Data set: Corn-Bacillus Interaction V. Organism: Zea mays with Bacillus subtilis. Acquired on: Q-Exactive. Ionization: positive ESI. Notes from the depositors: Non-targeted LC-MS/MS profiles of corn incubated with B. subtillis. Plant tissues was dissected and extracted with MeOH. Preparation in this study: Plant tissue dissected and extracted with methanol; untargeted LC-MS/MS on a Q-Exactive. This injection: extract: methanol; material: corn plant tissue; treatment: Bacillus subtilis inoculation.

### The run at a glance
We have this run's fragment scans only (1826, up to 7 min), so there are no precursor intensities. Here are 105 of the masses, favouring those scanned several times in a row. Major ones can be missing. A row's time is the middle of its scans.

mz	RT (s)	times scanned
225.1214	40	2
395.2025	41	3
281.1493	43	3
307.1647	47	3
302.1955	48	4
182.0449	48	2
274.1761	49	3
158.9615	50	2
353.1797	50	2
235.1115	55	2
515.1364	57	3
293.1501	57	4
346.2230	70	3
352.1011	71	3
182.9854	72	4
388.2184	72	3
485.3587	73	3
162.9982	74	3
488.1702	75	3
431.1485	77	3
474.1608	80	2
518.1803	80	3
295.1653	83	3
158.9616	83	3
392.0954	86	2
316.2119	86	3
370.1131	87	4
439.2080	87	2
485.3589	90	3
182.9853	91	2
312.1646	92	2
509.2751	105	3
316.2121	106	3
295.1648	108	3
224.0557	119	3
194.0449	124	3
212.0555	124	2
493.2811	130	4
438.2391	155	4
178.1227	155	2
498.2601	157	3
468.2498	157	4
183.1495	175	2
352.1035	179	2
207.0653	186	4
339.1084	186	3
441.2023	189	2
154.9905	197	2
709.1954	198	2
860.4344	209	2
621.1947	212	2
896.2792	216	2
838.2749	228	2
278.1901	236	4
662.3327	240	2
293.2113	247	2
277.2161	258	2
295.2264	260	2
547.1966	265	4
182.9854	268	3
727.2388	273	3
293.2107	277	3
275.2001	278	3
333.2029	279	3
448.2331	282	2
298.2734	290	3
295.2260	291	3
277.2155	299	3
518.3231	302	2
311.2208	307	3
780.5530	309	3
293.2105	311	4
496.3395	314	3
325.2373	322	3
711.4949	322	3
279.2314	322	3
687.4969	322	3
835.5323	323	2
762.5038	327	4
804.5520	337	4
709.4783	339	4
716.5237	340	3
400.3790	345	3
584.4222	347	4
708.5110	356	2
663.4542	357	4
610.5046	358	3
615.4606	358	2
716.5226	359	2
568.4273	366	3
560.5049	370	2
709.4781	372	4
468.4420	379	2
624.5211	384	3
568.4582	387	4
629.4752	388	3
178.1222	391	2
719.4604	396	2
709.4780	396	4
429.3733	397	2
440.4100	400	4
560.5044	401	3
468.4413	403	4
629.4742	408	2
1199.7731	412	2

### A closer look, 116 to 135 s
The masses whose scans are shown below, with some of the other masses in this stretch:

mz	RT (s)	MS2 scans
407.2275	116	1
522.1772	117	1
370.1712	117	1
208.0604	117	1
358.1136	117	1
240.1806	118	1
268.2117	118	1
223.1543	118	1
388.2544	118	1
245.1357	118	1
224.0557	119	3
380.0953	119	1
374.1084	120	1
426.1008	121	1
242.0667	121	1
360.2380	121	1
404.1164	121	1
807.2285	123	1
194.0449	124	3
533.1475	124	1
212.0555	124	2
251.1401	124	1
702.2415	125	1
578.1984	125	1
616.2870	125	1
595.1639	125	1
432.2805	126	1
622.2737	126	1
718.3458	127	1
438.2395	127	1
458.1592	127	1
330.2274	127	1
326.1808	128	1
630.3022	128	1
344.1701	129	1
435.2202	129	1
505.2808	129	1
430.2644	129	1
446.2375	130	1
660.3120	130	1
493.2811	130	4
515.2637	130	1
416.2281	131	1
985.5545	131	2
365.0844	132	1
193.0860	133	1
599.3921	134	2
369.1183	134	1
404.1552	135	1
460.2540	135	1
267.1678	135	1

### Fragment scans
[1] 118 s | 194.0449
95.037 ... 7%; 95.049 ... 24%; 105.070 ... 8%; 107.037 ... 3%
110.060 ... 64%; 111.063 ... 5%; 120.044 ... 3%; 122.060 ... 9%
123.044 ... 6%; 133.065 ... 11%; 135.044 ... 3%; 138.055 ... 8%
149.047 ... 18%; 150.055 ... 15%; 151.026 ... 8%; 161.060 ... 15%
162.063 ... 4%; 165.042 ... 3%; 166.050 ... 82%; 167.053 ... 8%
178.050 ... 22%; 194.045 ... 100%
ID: Composition C9H8NO4+; not identified further.
Peak formulas, by exact mass: 95.049 C6H7O+; 110.060 C6H8NO+; 122.060 C7H8NO+; 123.044 C7H7O2+; 138.055 C7H8NO2+; 149.047 C8H7NO2+•; 150.055 C8H8NO2+; 151.026 C7H5NO3+•; 166.050 C8H8NO3+; 194.045 C9H8NO4+ (precursor)

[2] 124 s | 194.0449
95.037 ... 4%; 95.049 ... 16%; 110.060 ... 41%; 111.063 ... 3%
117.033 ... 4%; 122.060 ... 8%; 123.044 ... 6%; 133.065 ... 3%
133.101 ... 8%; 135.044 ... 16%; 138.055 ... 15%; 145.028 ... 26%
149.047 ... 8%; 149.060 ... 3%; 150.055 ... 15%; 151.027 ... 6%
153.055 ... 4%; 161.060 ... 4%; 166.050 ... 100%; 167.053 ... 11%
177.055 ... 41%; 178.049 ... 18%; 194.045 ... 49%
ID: Composition C9H8NO4+; not identified further.
Peak formulas, by exact mass: 95.049 C6H7O+; 110.060 C6H8NO+; 117.033 C8H5O+; 122.060 C7H8NO+; 123.044 C7H7O2+; 135.044 C8H7O2+; 138.055 C7H8NO2+; 150.055 C8H8NO2+; 166.050 C8H8NO3+; 194.045 C9H8NO4+ (precursor)

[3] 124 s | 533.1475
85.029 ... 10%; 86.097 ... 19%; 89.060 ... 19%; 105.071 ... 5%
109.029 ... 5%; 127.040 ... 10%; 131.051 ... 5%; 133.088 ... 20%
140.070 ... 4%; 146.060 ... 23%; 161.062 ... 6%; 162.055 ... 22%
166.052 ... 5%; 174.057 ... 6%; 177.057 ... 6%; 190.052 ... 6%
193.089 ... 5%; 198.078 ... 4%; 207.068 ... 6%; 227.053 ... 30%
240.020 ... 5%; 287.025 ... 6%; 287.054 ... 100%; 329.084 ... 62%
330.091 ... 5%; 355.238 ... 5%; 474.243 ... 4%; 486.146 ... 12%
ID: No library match. No confident formula. Small ions: 105.071 C8H9+, 89.060 C4H9O2+, 86.097 C5H12N+, 85.029 C4H5O2+. Possible markers: 89.060 (polyethylene glycol unit), 86.097 (leucine or isoleucine immonium).

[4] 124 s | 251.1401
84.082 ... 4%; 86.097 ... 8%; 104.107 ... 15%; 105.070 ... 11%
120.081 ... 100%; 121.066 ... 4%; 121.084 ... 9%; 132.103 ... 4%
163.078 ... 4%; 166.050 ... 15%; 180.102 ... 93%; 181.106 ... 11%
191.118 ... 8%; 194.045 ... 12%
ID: [M+H]+ of C13H18N2O3; a weak lead is COC(=O)C(Cc1ccccc1)NC(=O)C(C)N or something close to it.
Peak formulas, by exact mass: 86.097 C5H12N+; 104.107 C5H14NO+; 105.070 C8H9+; 120.081 C8H10N+; 166.050 C8H8NO3+; 180.102 C10H14NO2+; 191.118 C11H15N2O+

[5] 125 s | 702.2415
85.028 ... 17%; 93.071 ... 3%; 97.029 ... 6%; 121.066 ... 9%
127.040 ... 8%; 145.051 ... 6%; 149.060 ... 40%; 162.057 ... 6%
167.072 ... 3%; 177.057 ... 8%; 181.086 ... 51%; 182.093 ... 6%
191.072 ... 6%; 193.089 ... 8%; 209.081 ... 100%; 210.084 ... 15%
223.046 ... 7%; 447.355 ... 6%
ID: Best formula C32H36FN5O12 as [M+H]+; not identified further.
Peak formulas, by exact mass: 85.028 C4H5O2+; 121.066 C5H10FO2+; 127.040 C3H8FO4+; 145.051 C7H5N4+; 149.060 C9H9O2+; 162.057 C6H9FNO3+; 177.057 C8H6FN4+; 181.086 C10H13O3+; 182.093 C8H12N3O2+; 193.089 C9H10FN4+

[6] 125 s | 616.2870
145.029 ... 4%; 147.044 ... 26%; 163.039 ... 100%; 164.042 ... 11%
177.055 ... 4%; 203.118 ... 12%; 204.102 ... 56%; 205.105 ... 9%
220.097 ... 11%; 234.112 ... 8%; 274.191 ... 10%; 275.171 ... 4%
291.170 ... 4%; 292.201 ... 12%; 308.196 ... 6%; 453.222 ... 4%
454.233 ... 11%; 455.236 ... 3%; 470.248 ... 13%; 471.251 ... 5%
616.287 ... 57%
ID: Ion C31H42N3O10+, likely [M+H]+ of C31H41N3O10; structure open.
Peak formulas, by exact mass: 145.029 C9H5O2+; 147.044 C9H7O2+; 163.039 C9H7O3+; 203.118 C12H15N2O+; 204.102 C12H14NO2+; 220.097 C12H14NO3+; 234.112 C13H16NO3+; 274.191 C16H24N3O+; 291.170 C16H23N2O3+; 292.201 C16H26N3O2+; 308.196 C16H26N3O3+; 454.233 C25H32N3O5+; 470.248 C22H36N3O8+; 616.287 C31H42N3O10+ (precursor)

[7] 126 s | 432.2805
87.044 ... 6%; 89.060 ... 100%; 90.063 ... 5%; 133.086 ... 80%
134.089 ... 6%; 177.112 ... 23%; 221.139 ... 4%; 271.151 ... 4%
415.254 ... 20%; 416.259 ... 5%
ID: Likely Nonaethylene glycol, OCCOCCOCCOCCOCCOCCOCCOCCOCCO (C18H38O10, [M+NH4]+).
Chance of each structure for C18H38O10 [M+NH4]+: Nonaethylene glycol, OCCOCCOCCOCCOCCOCCOCCOCCOCCO (88%); not listed (12%)
Peak formulas, by exact mass: 87.044 C4H7O2+; 89.060 C4H9O2+; 133.086 C6H13O3+; 177.112 C8H17O4+; 415.254 C18H39O10+

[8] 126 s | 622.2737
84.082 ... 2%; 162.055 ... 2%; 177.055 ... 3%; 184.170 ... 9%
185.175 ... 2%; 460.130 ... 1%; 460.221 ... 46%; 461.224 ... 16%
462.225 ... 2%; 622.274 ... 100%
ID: Ion C31H41N3NaO9+, likely [M+Na]+ of C31H41N3O9; structure open.
Chance of each structure for C31H41N3O9 [M+Na]+: O=C1CC(c2ccc(OC3OC(CO)C(O)C(O)C3O)cc2)NCCCCN(C(=O)C=Cc2ccc(O)cc2)CCCN1 (in silico) (9%); NCCCNCCCC(C(=O)C=Cc1ccc(O)cc1)N(C(=O)C=Cc1ccc(O)cc1)C1OC(CO)C(O)C(O)C1O (9%); O=C(C=Cc1ccc(O)cc1)NCCCCNCCCNC(=O)C=Cc1ccc(OC2OC(CO)C(O)C(O)C2O)cc1 (in silico) (3%); O=C(C=Cc1ccc(OC2OC(CO)C(O)C(O)C2O)cc1)NCCCCNCCCNC(=O)C=Cc1ccc(O)cc1 (in silico) (3%); not listed (76%)
Peak formulas, by exact mass: 162.055 C9H8NO2+; 177.055 C10H9O3+; 184.170 C11H22NO+; 460.221 C25H31N3NaO4+; 622.274 C31H41N3NaO9+ (precursor)

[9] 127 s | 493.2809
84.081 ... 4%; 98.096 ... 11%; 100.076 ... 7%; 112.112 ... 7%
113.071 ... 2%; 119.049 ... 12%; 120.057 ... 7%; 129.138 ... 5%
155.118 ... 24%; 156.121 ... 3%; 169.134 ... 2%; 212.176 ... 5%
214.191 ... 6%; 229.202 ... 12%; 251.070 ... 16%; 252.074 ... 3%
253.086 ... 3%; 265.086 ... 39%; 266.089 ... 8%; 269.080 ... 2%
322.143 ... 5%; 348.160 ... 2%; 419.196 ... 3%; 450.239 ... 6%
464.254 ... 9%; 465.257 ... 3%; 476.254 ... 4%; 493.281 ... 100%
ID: [M+H]+ of C28H36N4O4; a weak lead is O=C1C2c3cc(ccc3OC2c2ccc(O)cc2)C2CC(O)=NCCCN1CCCCNCCCN2 or something close to it.
Chance of each structure for C28H36N4O4 [M+H]+: O=C1C2c3cc(ccc3OC2c2ccc(O)cc2)C2CC(O)=NCCCN1CCCCNCCCN2 (35%); O=C1CC2NCCCNCCCCN(CCCN1)C(=O)C=Cc1ccc(O)c(c1)Oc1ccc2cc1 (12%); O=C1CC2NCCCNCCCCN(CCCN1)C(=O)C1c3c(cccc32)OC1c1ccc(O)cc1 (11%); O=C1CC2NCCCCNCCCN(CCCN1)C(=O)C1c3cc2ccc3OC1c1ccc(O)cc1 (6%); not listed (36%)
Peak formulas, by exact mass: 84.081 C5H10N+; 98.096 C6H12N+; 100.076 C5H10NO+; 112.112 C7H14N+; 113.071 C5H9N2O+; 119.049 C8H7O+; 120.057 C8H8O+•; 129.138 C7H17N2+; 155.118 C8H15N2O+; 169.134 C9H17N2O+; 212.176 C11H22N3O+; 214.191 C11H24N3O+; 229.202 C11H25N4O+; 251.070 C16H11O3+; 253.086 C16H13O3+; 265.086 C17H13O3+; 269.080 C16H13O4+; 322.143 C20H20NO3+; 348.160 C22H22NO3+; 419.196 C25H27N2O4+; 450.239 C26H32N3O4+; 464.254 C27H34N3O4+; 476.254 C28H34N3O4+; 493.281 C28H37N4O4+ (precursor)

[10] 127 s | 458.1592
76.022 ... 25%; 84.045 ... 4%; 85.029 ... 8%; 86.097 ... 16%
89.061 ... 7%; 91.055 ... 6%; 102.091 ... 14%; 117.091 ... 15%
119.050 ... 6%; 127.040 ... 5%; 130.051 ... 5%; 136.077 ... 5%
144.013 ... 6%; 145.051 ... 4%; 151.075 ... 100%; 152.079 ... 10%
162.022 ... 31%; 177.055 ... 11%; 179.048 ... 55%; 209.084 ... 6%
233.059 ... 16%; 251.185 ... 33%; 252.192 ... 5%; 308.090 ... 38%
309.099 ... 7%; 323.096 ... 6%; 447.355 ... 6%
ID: Ion C19H28N3O8S+, likely [M+H]+ of C19H27N3O8S; structure open.
Peak formulas, by exact mass: 76.022 C2H6NS+; 84.045 C4H6NO+; 85.029 C4H5O2+; 86.097 C5H12N+; 89.061 C4H9O2+; 91.055 C7H7+; 102.091 C5H12NO+; 117.091 C6H13O2+; 151.075 C9H11O2+; 162.022 C5H8NO3S+; 177.055 C10H9O3+; 209.084 C8H17O4S+; 323.096 C16H19O5S+

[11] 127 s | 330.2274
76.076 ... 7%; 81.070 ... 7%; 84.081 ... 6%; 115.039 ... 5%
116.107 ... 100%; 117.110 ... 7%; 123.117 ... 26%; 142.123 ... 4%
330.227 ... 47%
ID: Ion C17H32NO5+, likely [M+H]+ of C17H31NO5; structure open.
Chance of each structure for C17H31NO5 [M+H]+: COCCN1C(C)(C)CC(OC(=O)CCCC(=O)O)CC1(C)C (in silico) (9%); COCCN1C(C)(C)CC(OC(=O)CCC(=O)OC)CC1(C)C (in silico) (6%); not listed (85%)
Peak formulas, by exact mass: 76.076 C3H10NO+; 81.070 C6H9+; 84.081 C5H10N+; 115.039 C5H7O3+; 116.107 C6H14NO+; 123.117 C9H15+; 142.123 C8H16NO+; 330.227 C17H32NO5+ (precursor)

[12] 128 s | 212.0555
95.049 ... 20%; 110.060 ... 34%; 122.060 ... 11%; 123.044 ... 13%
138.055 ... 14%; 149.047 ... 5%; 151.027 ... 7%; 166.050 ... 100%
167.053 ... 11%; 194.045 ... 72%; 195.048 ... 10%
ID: Likely DIMBOA, COc1ccc2c(c1)OC(O)C(=O)N2O (C9H9NO5, [M+H]+).
Chance of each structure for C9H9NO5 [M+H]+: DIMBOA, COc1ccc2c(c1)OC(O)C(=O)N2O (80%); not listed (20%)
Peak formulas, by exact mass: 95.049 C6H7O+; 110.060 C6H8NO+; 122.060 C7H8NO+; 123.044 C7H7O2+; 138.055 C7H8NO2+; 166.050 C8H8NO3+; 194.045 C9H8NO4+

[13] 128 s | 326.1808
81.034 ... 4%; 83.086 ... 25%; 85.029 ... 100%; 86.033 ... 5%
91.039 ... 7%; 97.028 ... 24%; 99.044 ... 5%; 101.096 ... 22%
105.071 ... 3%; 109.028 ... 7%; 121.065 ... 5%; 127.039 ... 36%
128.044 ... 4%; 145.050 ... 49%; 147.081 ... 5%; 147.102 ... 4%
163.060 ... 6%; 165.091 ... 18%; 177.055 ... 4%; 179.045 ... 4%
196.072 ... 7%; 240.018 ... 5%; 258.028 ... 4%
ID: Ion C13H28NO8+, likely [M+NH4]+ of C13H24O8; structure open.
Peak formulas, by exact mass: 81.034 C5H5O+; 83.086 C6H11+; 85.029 C4H5O2+; 91.039 C3H7O3+; 97.028 C5H5O2+; 99.044 C5H7O2+; 101.096 C6H13O+; 109.028 C6H5O2+; 121.065 C8H9O+; 127.039 C6H7O3+; 145.050 C6H9O4+; 147.081 C10H11O+; 147.102 C7H15O3+; 163.060 C6H11O5+; 165.091 C10H13O2+

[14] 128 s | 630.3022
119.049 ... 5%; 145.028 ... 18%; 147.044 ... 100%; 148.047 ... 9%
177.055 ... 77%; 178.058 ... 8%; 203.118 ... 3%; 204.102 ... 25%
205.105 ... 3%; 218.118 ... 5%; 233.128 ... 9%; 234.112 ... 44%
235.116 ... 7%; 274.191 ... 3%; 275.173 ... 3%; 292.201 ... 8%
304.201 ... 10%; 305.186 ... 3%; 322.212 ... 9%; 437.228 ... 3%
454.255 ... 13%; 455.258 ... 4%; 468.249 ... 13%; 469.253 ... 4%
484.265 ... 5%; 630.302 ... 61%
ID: Ion C32H44N3O10+, likely [M+H]+ of C32H43N3O10; structure open. Class: Cinnamic acids and derivatives.
Peak formulas, by exact mass: 119.049 C8H7O+; 145.028 C9H5O2+; 147.044 C9H7O2+; 177.055 C10H9O3+; 204.102 C12H14NO2+; 218.118 C13H16NO2+; 233.128 C13H17N2O2+; 234.112 C13H16NO3+; 292.201 C16H26N3O2+; 304.201 C17H26N3O2+; 322.212 C17H28N3O3+; 454.255 C22H36N3O7+; 468.249 C26H34N3O5+; 484.265 C23H38N3O8+; 630.302 C32H44N3O10+ (precursor)

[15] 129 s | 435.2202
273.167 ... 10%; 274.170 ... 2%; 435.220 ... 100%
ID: Ion C18H36NaO10+, likely [M+Na]+ of C18H36O10; structure open.
Peak formulas, by exact mass: 273.167 C12H26NaO5+; 435.220 C18H36NaO10+ (precursor)

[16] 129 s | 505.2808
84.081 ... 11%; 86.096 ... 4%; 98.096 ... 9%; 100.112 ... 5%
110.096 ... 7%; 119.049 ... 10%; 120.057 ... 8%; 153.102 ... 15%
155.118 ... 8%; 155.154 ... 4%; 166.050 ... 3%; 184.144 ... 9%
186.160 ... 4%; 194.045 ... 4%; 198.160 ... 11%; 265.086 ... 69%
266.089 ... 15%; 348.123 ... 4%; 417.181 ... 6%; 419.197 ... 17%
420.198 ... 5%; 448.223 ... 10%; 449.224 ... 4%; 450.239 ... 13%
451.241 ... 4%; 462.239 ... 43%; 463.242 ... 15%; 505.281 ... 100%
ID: Tentative composition C29H37N4O4+.
Peak formulas, by exact mass: 84.081 C5H10N+; 86.096 C5H12N+; 98.096 C6H12N+; 100.112 C6H14N+; 110.096 C7H12N+; 119.049 C8H7O+; 120.057 C8H8O+•; 153.102 C8H13N2O+; 155.118 C8H15N2O+; 155.154 C9H19N2+; 166.050 C8H8NO3+; 184.144 C9H18N3O+; 186.160 C9H20N3O+; 194.045 C9H8NO4+; 198.160 C10H20N3O+; 265.086 C17H13O3+; 348.123 C21H18NO4+; 417.181 C25H25N2O4+; 419.197 C25H27N2O4+; 448.223 C26H30N3O4+; 450.239 C26H32N3O4+; 462.239 C27H32N3O4+; 505.281 C29H37N4O4+ (precursor)

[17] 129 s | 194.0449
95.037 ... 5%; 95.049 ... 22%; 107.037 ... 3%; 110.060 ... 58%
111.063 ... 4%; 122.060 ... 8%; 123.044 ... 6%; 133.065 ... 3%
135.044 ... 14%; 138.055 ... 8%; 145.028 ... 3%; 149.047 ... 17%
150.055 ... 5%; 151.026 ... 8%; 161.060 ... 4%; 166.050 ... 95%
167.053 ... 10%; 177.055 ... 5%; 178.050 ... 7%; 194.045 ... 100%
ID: Comes out with scan 12, and the two masses fit one molecule, C9H9NO5, as [M+H]+ there and [M+H-H2O]+ here. The ion is then C9H8NO4+.
Peak formulas, by exact mass: 95.049 C6H7O+; 110.060 C6H8NO+; 122.060 C7H8NO+; 123.044 C7H7O2+; 135.044 C8H7O2+; 138.055 C7H8NO2+; 149.047 C8H7NO2+•; 150.055 C8H8NO2+; 166.050 C8H8NO3+; 194.045 C9H8NO4+ (precursor)

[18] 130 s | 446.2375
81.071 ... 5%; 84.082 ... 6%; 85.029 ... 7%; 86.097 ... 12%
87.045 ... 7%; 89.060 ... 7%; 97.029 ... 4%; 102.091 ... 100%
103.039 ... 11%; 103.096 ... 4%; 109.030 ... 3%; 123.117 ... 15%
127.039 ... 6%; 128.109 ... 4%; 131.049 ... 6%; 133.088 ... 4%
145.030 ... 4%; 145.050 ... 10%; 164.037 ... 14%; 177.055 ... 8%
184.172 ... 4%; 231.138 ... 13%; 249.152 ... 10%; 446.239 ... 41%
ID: Tentative composition C21H36NO9+. This scan alone may not settle the call.
Peak formulas, by exact mass: 81.071 C6H9+; 85.029 C4H5O2+; 87.045 C4H7O2+; 89.060 C4H9O2+; 103.039 C4H7O3+; 123.117 C9H15+; 127.039 C6H7O3+; 131.049 C9H7O+; 145.050 C6H9O4+; 177.055 C10H9O3+; 231.138 C15H19O2+; 249.152 C18H19N+•; 446.239 C21H36NO9+ (precursor)

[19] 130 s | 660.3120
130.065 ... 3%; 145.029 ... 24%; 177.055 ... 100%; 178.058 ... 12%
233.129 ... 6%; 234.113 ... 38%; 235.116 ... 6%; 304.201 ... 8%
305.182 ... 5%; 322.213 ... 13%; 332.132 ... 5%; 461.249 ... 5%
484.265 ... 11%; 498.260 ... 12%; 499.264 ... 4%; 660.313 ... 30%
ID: Ion C33H46N3O11+, likely [M+H]+ of C33H45N3O11; structure open.
Chance of each structure for C33H45N3O11 [M+H]+: COc1cc(C=CC(=O)NCCCNCCCCNC(=O)C=Cc2ccc(OC3OC(CO)C(O)C(O)C3O)c(OC)c2)ccc1O (in silico) (6%); COc1cc(C=CC(=O)NCCCCNCCCNC(=O)C=Cc2ccc(OC3OC(CO)C(O)C(O)C3O)c(OC)c2)ccc1O (in silico) (4%); not listed (90%)
Peak formulas, by exact mass: 145.029 C9H5O2+; 177.055 C10H9O3+; 233.129 C13H17N2O2+; 234.113 C13H16NO3+; 304.201 C17H26N3O2+; 322.213 C17H28N3O3+; 332.132 C14H22NO8+; 461.249 C21H37N2O9+; 484.265 C23H38N3O8+; 498.260 C27H36N3O6+; 660.313 C33H46N3O11+ (precursor)

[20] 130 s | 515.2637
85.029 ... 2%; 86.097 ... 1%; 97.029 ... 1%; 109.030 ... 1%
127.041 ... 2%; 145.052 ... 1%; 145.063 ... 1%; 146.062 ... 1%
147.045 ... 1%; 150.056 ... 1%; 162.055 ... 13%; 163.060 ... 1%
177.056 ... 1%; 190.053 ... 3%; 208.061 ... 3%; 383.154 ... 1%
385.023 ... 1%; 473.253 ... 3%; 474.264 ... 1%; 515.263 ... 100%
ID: Elutes with scan 9, and together they fit one molecule, C28H36N4O4, as [M+H]+ there and [M+Na]+ here. The ion is then C28H36N4NaO4+.
Peak formulas, by exact mass: 85.029 C4H5O2+; 86.097 C5H12N+; 97.029 C5H5O2+; 145.052 C7H5N4+; 145.063 C8H10NaO+; 147.045 C9H7O2+; 162.055 C9H8NO2+; 208.061 C10H10NO4+; 473.253 C26H34N4NaO3+; 474.264 C28H34N4O3+•; 515.263 C28H36N4NaO4+ (precursor)

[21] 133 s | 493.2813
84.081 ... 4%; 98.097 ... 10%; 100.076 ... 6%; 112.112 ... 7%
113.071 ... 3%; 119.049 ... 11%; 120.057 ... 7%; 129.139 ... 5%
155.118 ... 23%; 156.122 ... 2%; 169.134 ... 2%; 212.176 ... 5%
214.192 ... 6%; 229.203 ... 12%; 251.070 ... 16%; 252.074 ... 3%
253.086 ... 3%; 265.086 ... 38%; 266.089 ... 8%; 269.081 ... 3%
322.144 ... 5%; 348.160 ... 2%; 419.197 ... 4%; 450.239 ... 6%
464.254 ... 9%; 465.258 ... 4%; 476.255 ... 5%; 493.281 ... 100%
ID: [M+H]+ of C28H36N4O4; a weak lead is O=C1C2c3cc(ccc3OC2c2ccc(O)cc2)C2CC(O)=NCCCN1CCCCNCCCN2 or something close to it. Class: 2-arylbenzofuran flavonoids.
Chance of each structure for C28H36N4O4 [M+H]+: O=C1C2c3cc(ccc3OC2c2ccc(O)cc2)C2CC(O)=NCCCN1CCCCNCCCN2 (35%); O=C1CC2NCCCNCCCCN(CCCN1)C(=O)C=Cc1ccc(O)c(c1)Oc1ccc2cc1 (12%); O=C1CC2NCCCNCCCCN(CCCN1)C(=O)C1c3c(cccc32)OC1c1ccc(O)cc1 (11%); O=C1CC2NCCCCNCCCN(CCCN1)C(=O)C1c3cc2ccc3OC1c1ccc(O)cc1 (6%); not listed (36%)
Peak formulas, by exact mass: 84.081 C5H10N+; 98.097 C6H12N+; 100.076 C5H10NO+; 112.112 C7H14N+; 113.071 C5H9N2O+; 119.049 C8H7O+; 120.057 C8H8O+•; 129.139 C7H17N2+; 155.118 C8H15N2O+; 169.134 C9H17N2O+; 212.176 C11H22N3O+; 214.192 C11H24N3O+; 229.203 C11H25N4O+; 251.070 C16H11O3+; 253.086 C16H13O3+; 265.086 C17H13O3+; 269.081 C16H13O4+; 322.144 C20H20NO3+; 348.160 C22H22NO3+; 419.197 C25H27N2O4+; 450.239 C26H32N3O4+; 464.254 C27H34N3O4+; 476.255 C28H34N3O4+; 493.281 C28H37N4O4+ (precursor)

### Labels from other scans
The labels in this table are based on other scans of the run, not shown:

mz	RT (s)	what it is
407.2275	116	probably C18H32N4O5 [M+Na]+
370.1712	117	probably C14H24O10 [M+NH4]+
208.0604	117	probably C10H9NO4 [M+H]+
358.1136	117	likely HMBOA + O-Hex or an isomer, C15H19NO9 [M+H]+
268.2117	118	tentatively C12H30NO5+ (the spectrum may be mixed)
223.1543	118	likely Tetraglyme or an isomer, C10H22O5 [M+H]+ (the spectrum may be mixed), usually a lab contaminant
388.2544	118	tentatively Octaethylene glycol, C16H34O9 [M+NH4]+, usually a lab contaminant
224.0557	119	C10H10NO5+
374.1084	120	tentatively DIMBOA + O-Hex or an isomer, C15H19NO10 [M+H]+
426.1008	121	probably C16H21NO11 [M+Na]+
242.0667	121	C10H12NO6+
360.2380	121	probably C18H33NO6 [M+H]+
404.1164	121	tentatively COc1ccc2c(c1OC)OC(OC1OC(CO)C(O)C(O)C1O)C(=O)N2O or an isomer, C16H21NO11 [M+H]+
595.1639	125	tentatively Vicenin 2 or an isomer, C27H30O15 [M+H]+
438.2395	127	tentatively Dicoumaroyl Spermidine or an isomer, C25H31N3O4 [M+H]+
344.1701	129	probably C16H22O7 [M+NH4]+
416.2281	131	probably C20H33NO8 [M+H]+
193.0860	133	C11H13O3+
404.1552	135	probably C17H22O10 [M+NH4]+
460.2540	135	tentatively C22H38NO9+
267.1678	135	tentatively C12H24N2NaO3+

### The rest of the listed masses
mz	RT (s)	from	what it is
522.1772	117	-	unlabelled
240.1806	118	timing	probably [M+NH4]+ of the molecule that gives 223.1543 (likely Tetraglyme or an isomer), usually a lab contaminant
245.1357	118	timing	probably [M+Na]+ of the molecule that gives 223.1543 (likely Tetraglyme or an isomer), usually a lab contaminant
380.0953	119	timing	probably [M+Na]+ of the molecule that gives 358.1136 (likely HMBOA + O-Hex or an isomer)
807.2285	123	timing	probably [2M+H]+ of the molecule that gives 404.1164 (C16H21NO11)
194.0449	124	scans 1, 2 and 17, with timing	probably [M+H-H2O]+ of the molecule that gives 212.0555 (likely DIMBOA)
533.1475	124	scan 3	unlabelled
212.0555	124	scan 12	likely DIMBOA, C9H9NO5 [M+H]+
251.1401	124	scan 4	tentatively COC(=O)C(Cc1ccccc1)NC(=O)C(C)N or an isomer, C13H18N2O3 [M+H]+
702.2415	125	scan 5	probably C32H36FN5O12 [M+H]+
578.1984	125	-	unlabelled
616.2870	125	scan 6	probably C31H41N3O10 [M+H]+
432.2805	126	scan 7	likely Nonaethylene glycol, C18H38O10 [M+NH4]+, usually a lab contaminant
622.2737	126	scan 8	probably C31H41N3O9 [M+Na]+
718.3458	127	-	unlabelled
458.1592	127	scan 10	probably C19H27N3O8S [M+H]+
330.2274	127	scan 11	probably C17H31NO5 [M+H]+
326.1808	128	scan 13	probably C13H24O8 [M+NH4]+
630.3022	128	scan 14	probably C32H43N3O10 [M+H]+
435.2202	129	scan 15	probably C18H36O10 [M+Na]+
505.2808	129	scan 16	tentatively C29H37N4O4+
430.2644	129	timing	probably [M+NH4]+ of the molecule that gives 435.2202 (C18H36O10)
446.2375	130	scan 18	tentatively C21H36NO9+
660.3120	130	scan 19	probably C33H45N3O11 [M+H]+
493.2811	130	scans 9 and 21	tentatively O=C1C2c3cc(ccc3OC2c2ccc(O)cc2)C2CC(O)=NCCCN1CCCCNCCCN2 or an isomer, C28H36N4O4 [M+H]+
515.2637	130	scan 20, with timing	probably [M+Na]+ of the molecule that gives 493.2811 (C28H36N4O4)
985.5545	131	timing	probably [2M+H]+ of the molecule that gives 493.2811 (C28H36N4O4)
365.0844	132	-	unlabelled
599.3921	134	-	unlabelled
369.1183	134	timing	probably [M+H-H2O]+ of the molecule that gives 404.1552 (C17H22O10)

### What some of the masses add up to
- At 117 s, 2 masses probably come from one molecule, likely HMBOA + O-Hex or an isomer (C15H19NO9): 358.1136 [M+H]+ and 380.0953 [M+Na]+.
- At 118 s, 3 masses probably come from one molecule, likely Tetraglyme or an isomer (C10H22O5), usually a lab contaminant: 223.1543 [M+H]+, 245.1357 [M+Na]+ and 240.1806 [M+NH4]+.
- At 121 s, 2 masses probably come from one molecule, tentatively COc1ccc2c(c1OC)OC(OC1OC(CO)C(O)C(O)C1O)C(=O)N2O or an isomer (C16H21NO11): 404.1164 [M+H]+ and 807.2285 [2M+H]+.
- At 124 s, 2 masses probably come from one molecule, likely DIMBOA (C9H9NO5): 212.0555 [M+H]+ and 194.0449 [M+H-H2O]+.
- At 129 s, 2 masses probably come from one molecule, C18H36O10: 435.2202 [M+Na]+ and 430.2644 [M+NH4]+.
- At 130 s, 3 masses probably come from one molecule, tentatively O=C1C2c3cc(ccc3OC2c2ccc(O)cc2)C2CC(O)=NCCCN1CCCCNCCCN2 or an isomer (C28H36N4O4): 493.2811 [M+H]+, 515.2637 [M+Na]+ and 985.5545 [2M+H]+.
- At 135 s, 2 masses probably come from one molecule, C17H22O10: 404.1552 [M+NH4]+ and 369.1183 [M+H-H2O]+.